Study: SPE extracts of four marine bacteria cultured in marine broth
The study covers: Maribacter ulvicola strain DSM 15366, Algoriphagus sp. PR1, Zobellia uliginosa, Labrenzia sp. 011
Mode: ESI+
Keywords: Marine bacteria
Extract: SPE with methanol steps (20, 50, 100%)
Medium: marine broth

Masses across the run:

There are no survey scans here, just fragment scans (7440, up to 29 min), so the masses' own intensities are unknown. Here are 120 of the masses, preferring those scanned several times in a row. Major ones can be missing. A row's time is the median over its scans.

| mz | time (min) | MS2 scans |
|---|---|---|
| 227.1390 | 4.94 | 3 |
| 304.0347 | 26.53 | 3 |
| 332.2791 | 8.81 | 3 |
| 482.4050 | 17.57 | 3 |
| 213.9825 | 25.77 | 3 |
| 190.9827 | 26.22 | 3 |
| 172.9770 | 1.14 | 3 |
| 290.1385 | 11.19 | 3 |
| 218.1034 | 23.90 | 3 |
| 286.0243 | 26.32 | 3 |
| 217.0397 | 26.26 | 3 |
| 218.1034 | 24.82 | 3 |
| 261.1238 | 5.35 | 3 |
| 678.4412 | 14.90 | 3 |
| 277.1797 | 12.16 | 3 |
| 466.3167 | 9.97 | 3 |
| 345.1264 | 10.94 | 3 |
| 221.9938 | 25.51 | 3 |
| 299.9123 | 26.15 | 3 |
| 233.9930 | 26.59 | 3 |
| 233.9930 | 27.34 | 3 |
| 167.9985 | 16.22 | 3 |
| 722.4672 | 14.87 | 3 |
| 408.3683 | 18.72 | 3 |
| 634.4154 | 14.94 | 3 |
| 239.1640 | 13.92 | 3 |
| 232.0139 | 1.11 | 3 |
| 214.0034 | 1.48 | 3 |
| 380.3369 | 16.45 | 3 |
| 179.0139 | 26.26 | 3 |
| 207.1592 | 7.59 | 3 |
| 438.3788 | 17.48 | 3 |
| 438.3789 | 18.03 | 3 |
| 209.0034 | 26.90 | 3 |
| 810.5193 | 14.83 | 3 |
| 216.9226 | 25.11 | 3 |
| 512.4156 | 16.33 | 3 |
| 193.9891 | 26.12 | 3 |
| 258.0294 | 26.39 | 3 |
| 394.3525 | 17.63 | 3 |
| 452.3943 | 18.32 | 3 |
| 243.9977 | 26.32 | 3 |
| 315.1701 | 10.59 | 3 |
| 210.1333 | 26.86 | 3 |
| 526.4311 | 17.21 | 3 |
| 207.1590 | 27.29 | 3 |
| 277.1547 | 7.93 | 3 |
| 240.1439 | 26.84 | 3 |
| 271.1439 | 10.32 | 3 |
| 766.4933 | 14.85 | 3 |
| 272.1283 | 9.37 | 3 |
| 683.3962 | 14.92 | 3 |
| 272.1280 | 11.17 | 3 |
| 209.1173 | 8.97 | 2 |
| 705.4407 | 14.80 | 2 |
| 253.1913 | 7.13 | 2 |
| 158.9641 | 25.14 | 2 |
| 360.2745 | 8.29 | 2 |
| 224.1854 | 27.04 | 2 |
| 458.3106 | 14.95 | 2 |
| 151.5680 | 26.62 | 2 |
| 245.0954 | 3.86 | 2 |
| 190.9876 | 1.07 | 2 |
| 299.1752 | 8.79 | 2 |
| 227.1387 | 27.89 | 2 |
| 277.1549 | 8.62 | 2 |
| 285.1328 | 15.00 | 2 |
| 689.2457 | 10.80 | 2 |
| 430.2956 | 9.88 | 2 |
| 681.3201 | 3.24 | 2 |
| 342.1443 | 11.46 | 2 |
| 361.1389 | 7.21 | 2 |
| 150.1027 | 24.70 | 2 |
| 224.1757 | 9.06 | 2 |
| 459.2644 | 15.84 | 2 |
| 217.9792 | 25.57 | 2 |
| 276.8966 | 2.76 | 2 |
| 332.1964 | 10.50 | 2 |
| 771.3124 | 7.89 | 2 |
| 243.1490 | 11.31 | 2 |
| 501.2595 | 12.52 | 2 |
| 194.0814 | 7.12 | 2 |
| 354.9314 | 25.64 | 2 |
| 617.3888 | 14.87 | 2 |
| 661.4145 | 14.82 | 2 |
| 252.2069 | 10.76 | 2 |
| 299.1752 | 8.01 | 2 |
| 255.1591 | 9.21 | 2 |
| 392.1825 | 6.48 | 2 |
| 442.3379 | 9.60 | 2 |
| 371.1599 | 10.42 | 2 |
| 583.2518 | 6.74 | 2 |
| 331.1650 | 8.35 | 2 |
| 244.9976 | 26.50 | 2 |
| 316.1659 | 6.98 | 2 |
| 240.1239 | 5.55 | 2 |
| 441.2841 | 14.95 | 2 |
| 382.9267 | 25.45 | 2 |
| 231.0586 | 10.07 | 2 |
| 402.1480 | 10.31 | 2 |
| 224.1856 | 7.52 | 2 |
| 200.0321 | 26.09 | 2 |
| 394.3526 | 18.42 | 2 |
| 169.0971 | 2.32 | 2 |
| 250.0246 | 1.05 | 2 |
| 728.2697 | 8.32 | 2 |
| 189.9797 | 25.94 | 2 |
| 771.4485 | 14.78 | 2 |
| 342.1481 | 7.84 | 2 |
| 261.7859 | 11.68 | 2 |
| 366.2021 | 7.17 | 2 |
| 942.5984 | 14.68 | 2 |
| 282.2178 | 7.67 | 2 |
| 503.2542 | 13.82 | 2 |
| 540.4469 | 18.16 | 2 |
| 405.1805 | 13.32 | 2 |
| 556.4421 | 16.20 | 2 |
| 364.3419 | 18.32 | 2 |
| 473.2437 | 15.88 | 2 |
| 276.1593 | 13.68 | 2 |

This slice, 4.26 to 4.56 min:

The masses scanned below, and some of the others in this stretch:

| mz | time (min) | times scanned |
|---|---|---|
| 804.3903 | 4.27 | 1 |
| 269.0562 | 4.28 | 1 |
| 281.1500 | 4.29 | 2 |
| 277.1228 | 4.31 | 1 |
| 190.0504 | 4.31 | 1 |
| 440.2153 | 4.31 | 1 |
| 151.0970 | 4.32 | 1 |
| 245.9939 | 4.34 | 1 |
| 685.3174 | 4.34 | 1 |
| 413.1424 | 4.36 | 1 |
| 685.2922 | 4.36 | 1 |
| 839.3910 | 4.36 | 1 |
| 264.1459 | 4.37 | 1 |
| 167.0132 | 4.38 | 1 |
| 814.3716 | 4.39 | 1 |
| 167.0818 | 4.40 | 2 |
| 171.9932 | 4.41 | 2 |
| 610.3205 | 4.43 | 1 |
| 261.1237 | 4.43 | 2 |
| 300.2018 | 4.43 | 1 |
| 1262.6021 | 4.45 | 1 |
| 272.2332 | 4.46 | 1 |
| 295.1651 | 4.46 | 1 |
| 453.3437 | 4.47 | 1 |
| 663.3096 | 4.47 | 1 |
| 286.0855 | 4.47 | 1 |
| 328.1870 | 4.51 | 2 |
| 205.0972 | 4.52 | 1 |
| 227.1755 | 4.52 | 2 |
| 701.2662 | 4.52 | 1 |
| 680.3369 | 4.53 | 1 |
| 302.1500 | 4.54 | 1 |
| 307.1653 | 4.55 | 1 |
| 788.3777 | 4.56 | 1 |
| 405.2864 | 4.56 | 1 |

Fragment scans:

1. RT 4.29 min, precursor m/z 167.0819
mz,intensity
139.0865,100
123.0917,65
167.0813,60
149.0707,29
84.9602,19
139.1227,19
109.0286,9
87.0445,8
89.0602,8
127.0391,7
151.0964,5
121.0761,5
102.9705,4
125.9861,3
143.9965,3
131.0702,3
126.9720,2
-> Ion C8H11N2O2+, likely [M+H]+ of C8H10N2O2; structure open.
Assigned peaks: 167.0813 C8H11N2O2+ (precursor) | 149.0707 C8H9N2O+ loss of H2O | 139.0865 C7H11N2O+ loss of CO | 123.0917 C7H11N2+ loss of CO2 | 121.0761 C7H9N2+ loss of CH2O2 | 109.0286 C6H5O2+ loss of C2H6N2 | 87.0445 C4H7O2+ loss of C4H4N2
Ranked candidates for C8H10N2O2 [M+H]+: CCc1nc(C(=O)O)cnc1C (in silico): 0.04 | CCc1ncc(C)nc1C(=O)O (in silico): 0.04 | CCCc1cncc(C(=O)O)n1 (in silico): 0.04 | not listed: 0.88

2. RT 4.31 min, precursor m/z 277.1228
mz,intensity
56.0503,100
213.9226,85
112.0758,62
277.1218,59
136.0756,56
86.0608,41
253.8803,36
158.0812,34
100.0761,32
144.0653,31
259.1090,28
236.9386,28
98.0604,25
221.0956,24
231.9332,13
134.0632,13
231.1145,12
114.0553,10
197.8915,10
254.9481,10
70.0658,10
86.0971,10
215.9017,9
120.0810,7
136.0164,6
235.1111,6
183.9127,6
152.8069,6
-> Small ions: 158.0812 C7H12NO3+, 144.0653 C6H10NO3+, 120.0810 C8H10N+, 114.0553 C5H8NO2+, 112.0758 C6H10NO+, 100.0761 C5H10NO+, 98.0604 C5H8NO+, 86.0971 C5H12N+, 86.0608 C4H8NO+, 70.0658 C4H8N+, 56.0503 C3H6N+.

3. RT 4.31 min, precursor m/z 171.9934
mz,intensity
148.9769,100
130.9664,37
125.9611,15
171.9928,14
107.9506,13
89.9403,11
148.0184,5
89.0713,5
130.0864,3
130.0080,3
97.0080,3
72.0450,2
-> Reads as inorganic or metal-containing ion.

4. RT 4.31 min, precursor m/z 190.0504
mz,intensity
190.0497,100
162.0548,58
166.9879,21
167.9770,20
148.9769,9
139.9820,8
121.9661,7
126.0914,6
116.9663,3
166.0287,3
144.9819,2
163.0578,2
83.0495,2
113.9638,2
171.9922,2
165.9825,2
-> Likely Kynurenic acid, O=C(O)c1cc(=O)c2ccccc2[nH]1 (C10H7NO3, [M+H]+).

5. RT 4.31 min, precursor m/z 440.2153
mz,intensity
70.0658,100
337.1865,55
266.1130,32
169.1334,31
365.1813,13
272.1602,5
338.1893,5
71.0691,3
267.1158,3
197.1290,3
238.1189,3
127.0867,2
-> Ion C19H30N5O7+, likely [M+H]+ of C19H29N5O7; structure open. Likely class: Polypeptides.
Assigned peaks: 365.1813 C17H25N4O5+ loss of C2H5NO2 | 337.1865 C16H25N4O4+ | 272.1602 C12H22N3O4+ | 266.1130 C12H16N3O4+ | 169.1334 C9H17N2O+ | 70.0658 C4H8N+
Ranked candidates for C19H29N5O7 [M+H]+: CC(C)C(NC(=O)C1CCCN1C(=O)CNC(=O)C1CCC(=O)N1)C(=O)NCC(=O)O (in silico): 0.22 | not listed: 0.78

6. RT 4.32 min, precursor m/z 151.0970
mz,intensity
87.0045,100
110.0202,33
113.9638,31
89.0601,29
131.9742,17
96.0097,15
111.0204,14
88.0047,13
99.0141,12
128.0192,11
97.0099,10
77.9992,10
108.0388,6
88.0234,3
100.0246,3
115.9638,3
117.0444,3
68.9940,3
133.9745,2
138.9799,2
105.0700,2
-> Tentative composition C6H15O4+. Some main peaks are unassigned, so the spectrum may be mixed.

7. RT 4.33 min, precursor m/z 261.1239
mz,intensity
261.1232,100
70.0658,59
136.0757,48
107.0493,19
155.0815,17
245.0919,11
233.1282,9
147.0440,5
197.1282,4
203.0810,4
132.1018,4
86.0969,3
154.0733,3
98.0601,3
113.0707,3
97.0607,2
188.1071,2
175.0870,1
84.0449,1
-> [M+H]+ of cyclo(tyrosyl-prolyl) (C14H16N2O3); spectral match. O=C1C(Cc2ccc(O)cc2)N=C(O)C2CCCN12. Belongs to Organic acids and derivatives / Carboxylic acids and derivatives.
Assigned peaks: 261.1232 C14H17N2O3+ (precursor) | 233.1282 C13H17N2O2+ loss of CO | 188.1071 C12H14NO+ loss of C2H3NO2 | 155.0815 C7H11N2O2+ | 147.0440 C9H7O2+ | 136.0757 C8H10NO+ tyrosine immonium | 113.0707 C5H9N2O+ | 107.0493 C7H7O+ hydroxybenzyl | 98.0601 C5H8NO+ | 70.0658 C4H8N+ pyrrolinium (proline/pyrrolidine immonium)

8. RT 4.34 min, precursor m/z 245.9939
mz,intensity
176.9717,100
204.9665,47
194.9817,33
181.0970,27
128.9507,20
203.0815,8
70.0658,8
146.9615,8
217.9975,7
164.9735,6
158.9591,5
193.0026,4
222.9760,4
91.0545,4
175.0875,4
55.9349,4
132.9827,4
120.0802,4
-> Reads as inorganic or metal-containing ion.

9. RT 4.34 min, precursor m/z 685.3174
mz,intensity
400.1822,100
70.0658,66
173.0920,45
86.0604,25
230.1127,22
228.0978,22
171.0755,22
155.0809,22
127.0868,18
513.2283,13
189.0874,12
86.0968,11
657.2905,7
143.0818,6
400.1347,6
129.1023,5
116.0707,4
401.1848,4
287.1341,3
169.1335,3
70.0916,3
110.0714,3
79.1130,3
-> Small ions: 173.0920 C7H13N2O3+, 171.0755 C7H11N2O3+, 129.1023 C6H13N2O+, 127.0868 C6H11N2O+, 86.0968 C5H12N+, 86.0604 C4H8NO+, 70.0658 C4H8N+. Possible markers: 70.0658 (proline immonium).

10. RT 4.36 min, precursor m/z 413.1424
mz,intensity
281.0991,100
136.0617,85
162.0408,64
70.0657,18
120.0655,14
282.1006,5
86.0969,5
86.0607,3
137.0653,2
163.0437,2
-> Tentative: N6-Threonylcarbamoyladenosine (C15H20N6O8, [M+H]+), CC(O)C(NC(=O)Nc1ncnc2c1ncn2C1OC(CO)C(O)C1O)C(=O)O, or a close isomer. Compound class: Nucleosides, nucleotides, and analogues > Purine nucleosides.
Assigned peaks: 281.0991 C10H13N6O4+ | 162.0408 C6H4N5O+ | 136.0617 C5H6N5+ | 120.0655 C4H10NO3+

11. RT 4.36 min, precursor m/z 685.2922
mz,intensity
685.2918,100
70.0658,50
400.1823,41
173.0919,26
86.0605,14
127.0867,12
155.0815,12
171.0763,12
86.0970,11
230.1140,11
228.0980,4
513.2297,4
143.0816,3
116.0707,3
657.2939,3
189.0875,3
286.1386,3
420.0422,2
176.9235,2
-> Small ions: 173.0919 C7H13N2O3+, 171.0763 C7H11N2O3+, 143.0816 C6H11N2O2+, 127.0867 C6H11N2O+, 116.0707 C5H10NO2+, 86.0970 C5H12N+, 86.0605 C4H8NO+, 70.0658 C4H8N+. Possible markers: 86.0970 (leucine or isoleucine immonium), 70.0658 (proline immonium).

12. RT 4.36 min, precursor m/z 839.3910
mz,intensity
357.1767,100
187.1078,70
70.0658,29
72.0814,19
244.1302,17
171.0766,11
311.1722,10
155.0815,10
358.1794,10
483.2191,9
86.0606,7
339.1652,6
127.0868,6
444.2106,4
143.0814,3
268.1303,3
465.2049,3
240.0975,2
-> Small ions: 127.0868 C6H11N2O+, 86.0606 C4H8NO+, 72.0814 C4H10N+, 70.0658 C4H8N+. Possible markers: 70.0658 (proline immonium).

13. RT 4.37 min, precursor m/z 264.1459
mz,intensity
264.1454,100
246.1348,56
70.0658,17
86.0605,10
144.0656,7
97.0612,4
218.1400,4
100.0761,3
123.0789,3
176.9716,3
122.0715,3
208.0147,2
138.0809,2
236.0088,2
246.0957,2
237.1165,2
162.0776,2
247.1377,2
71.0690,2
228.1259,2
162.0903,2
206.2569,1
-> Precursor loses H2O to 246.1348. Small ions: 144.0656 C6H10NO3+, 100.0761 C5H10NO+, 86.0605 C4H8NO+, 70.0658 C4H8N+. Possible markers: 70.0658 (proline immonium).

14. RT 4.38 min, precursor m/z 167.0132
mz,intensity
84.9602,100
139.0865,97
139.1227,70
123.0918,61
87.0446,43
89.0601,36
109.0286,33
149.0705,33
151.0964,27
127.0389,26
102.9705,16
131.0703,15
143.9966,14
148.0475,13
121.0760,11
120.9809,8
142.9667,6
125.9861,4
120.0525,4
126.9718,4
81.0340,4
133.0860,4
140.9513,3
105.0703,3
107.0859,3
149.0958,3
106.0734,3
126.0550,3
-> Unknown.

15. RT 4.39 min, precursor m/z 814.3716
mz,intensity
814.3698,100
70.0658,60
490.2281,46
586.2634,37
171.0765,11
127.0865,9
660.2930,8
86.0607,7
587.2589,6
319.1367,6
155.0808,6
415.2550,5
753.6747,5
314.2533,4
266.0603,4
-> Small ions: 171.0765 C7H11N2O3+, 86.0607 C4H8NO+, 70.0658 C4H8N+. Possible markers: 70.0658 (proline immonium).

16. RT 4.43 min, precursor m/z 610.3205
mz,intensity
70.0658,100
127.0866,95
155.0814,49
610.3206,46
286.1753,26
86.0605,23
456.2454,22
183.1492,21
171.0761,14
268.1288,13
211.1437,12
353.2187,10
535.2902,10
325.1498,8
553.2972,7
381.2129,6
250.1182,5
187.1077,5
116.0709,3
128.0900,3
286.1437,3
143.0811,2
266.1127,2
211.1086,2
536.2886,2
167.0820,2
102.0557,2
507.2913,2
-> Ion C27H44N7O9+, likely [M+H]+ of C27H43N7O9; structure open.
Assigned peaks: 610.3206 C27H44N7O9+ (precursor) | 553.2972 C25H41N6O8+ loss of C2H3NO | 535.2902 C25H39N6O7+ loss of C2H5NO2 | 456.2454 C20H34N5O7+ | 286.1753 C13H24N3O4+ | 268.1288 C12H18N3O4+ | 250.1182 C12H16N3O3+ | 211.1437 C11H19N2O2+ | 187.1077 C8H15N2O3+ | 183.1492 C10H19N2O+ | 171.0761 C7H11N2O3+ | 155.0814 C7H11N2O2+ | 127.0866 C6H11N2O+ | 86.0605 C4H8NO+ | 70.0658 C4H8N+
Ranked candidates for C27H43N7O9 [M+H]+: CC(C)CC(NC(=O)C1CCCN1C(=O)CNC(=O)C1CC(O)CN1C(=O)C1CCCN1C(=O)CN)C(=O)NCC(=O)O (in silico): 0.18 | not listed: 0.82

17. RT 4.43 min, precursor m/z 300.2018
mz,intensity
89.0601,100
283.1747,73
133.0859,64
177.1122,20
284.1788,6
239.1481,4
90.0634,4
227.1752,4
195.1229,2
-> C12H26O7, seen as [M+NH4]+; assigned to Hexaethylene glycol, OCCOCCOCCOCCOCCOCCO. Likely class: Organooxygen compounds.
Assigned peaks: 283.1747 C12H27O7+ loss of NH3 | 133.0859 C6H13O3+ | 89.0601 C4H9O2+
Ranked candidates for C12H26O7 [M+NH4]+: Hexaethylene glycol, OCCOCCOCCOCCOCCOCCO: 0.94 | not listed: 0.06

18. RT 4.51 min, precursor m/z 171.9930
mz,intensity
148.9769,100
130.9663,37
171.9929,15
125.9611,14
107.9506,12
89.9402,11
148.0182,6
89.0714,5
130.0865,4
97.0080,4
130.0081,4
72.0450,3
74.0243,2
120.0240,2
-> Reads as inorganic or metal-containing ion.

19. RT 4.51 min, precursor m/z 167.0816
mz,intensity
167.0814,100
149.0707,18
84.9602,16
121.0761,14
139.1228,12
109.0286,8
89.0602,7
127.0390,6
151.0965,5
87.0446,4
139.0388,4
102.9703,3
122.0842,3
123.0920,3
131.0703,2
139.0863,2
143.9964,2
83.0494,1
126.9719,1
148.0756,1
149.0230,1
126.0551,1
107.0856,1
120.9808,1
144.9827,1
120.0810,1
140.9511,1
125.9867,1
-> Ion C8H11N2O2+, likely [M+H]+ of C8H10N2O2; structure open.
Assigned peaks: 167.0814 C8H11N2O2+ (precursor) | 149.0707 C8H9N2O+ loss of H2O | 139.0863 C7H11N2O+ loss of CO | 126.0551 C6H8NO2+ loss of C2H3N | 123.0920 C7H11N2+ loss of CO2 | 122.0842 C7H10N2+• | 121.0761 C7H9N2+ loss of CH2O2 | 109.0286 C6H5O2+ loss of C2H6N2 | 87.0446 C4H7O2+ loss of C4H4N2 | 83.0494 C5H7O+ loss of C3H4N2O

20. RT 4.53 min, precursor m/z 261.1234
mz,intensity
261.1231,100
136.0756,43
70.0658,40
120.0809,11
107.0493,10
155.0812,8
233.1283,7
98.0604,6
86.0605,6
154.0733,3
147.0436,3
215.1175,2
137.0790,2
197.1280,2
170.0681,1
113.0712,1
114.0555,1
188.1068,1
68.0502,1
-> [M+H]+ of cyclo(tyrosyl-prolyl) (C14H16N2O3); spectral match. O=C1C(Cc2ccc(O)cc2)N=C(O)C2CCCN12. Compound class: Carboxylic acids and derivatives.
Assigned peaks: 261.1231 C14H17N2O3+ (precursor) | 233.1283 C13H17N2O2+ loss of CO | 188.1068 C12H14NO+ loss of C2H3NO2 | 155.0812 C7H11N2O2+ | 147.0436 C9H7O2+ | 136.0756 C8H10NO+ tyrosine immonium | 113.0712 C5H9N2O+ | 107.0493 C7H7O+ hydroxybenzyl | 98.0604 C5H8NO+ | 70.0658 C4H8N+ pyrrolinium (proline/pyrrolidine immonium)

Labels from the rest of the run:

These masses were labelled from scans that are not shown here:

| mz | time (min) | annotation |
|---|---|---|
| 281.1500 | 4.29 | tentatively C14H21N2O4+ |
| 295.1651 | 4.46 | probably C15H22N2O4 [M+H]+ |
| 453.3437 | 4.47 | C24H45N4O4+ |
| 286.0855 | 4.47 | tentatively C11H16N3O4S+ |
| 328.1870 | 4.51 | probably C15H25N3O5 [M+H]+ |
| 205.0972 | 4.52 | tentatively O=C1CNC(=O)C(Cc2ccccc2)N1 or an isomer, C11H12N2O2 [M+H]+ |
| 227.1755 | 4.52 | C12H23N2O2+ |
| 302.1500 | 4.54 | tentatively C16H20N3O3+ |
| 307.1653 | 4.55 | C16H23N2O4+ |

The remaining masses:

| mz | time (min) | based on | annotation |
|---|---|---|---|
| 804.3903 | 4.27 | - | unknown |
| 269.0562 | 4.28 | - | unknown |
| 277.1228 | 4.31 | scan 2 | unknown |
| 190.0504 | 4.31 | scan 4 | likely Kynurenic acid, C10H7NO3 [M+H]+ |
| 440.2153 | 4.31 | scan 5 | probably C19H29N5O7 [M+H]+ |
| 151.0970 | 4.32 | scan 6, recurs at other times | tentatively C6H15O4+ (the spectrum may be mixed) (perhaps background, or a peak's tail) |
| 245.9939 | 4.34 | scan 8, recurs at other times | probably an inorganic or metal-containing ion (perhaps background, or a peak's tail) |
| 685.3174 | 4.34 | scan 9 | unknown |
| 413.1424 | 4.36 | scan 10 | tentatively N6-Threonylcarbamoyladenosine or an isomer, C15H20N6O8 [M+H]+ |
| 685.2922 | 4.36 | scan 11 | unknown |
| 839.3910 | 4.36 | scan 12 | unknown |
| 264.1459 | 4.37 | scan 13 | unknown |
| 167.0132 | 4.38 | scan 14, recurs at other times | unknown (perhaps background, or a peak's tail) |
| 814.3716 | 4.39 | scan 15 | unknown |
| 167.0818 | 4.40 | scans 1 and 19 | probably C8H10N2O2 [M+H]+ |
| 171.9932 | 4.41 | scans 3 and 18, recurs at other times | probably an inorganic or metal-containing ion (perhaps background, or a peak's tail) |
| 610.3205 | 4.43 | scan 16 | probably C27H43N7O9 [M+H]+ |
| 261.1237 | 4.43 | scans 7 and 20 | putatively cyclo(tyrosyl-prolyl), C14H16N2O3 [M+H]+ |
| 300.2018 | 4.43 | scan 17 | Hexaethylene glycol, C12H26O7 [M+NH4]+, usually a lab contaminant |
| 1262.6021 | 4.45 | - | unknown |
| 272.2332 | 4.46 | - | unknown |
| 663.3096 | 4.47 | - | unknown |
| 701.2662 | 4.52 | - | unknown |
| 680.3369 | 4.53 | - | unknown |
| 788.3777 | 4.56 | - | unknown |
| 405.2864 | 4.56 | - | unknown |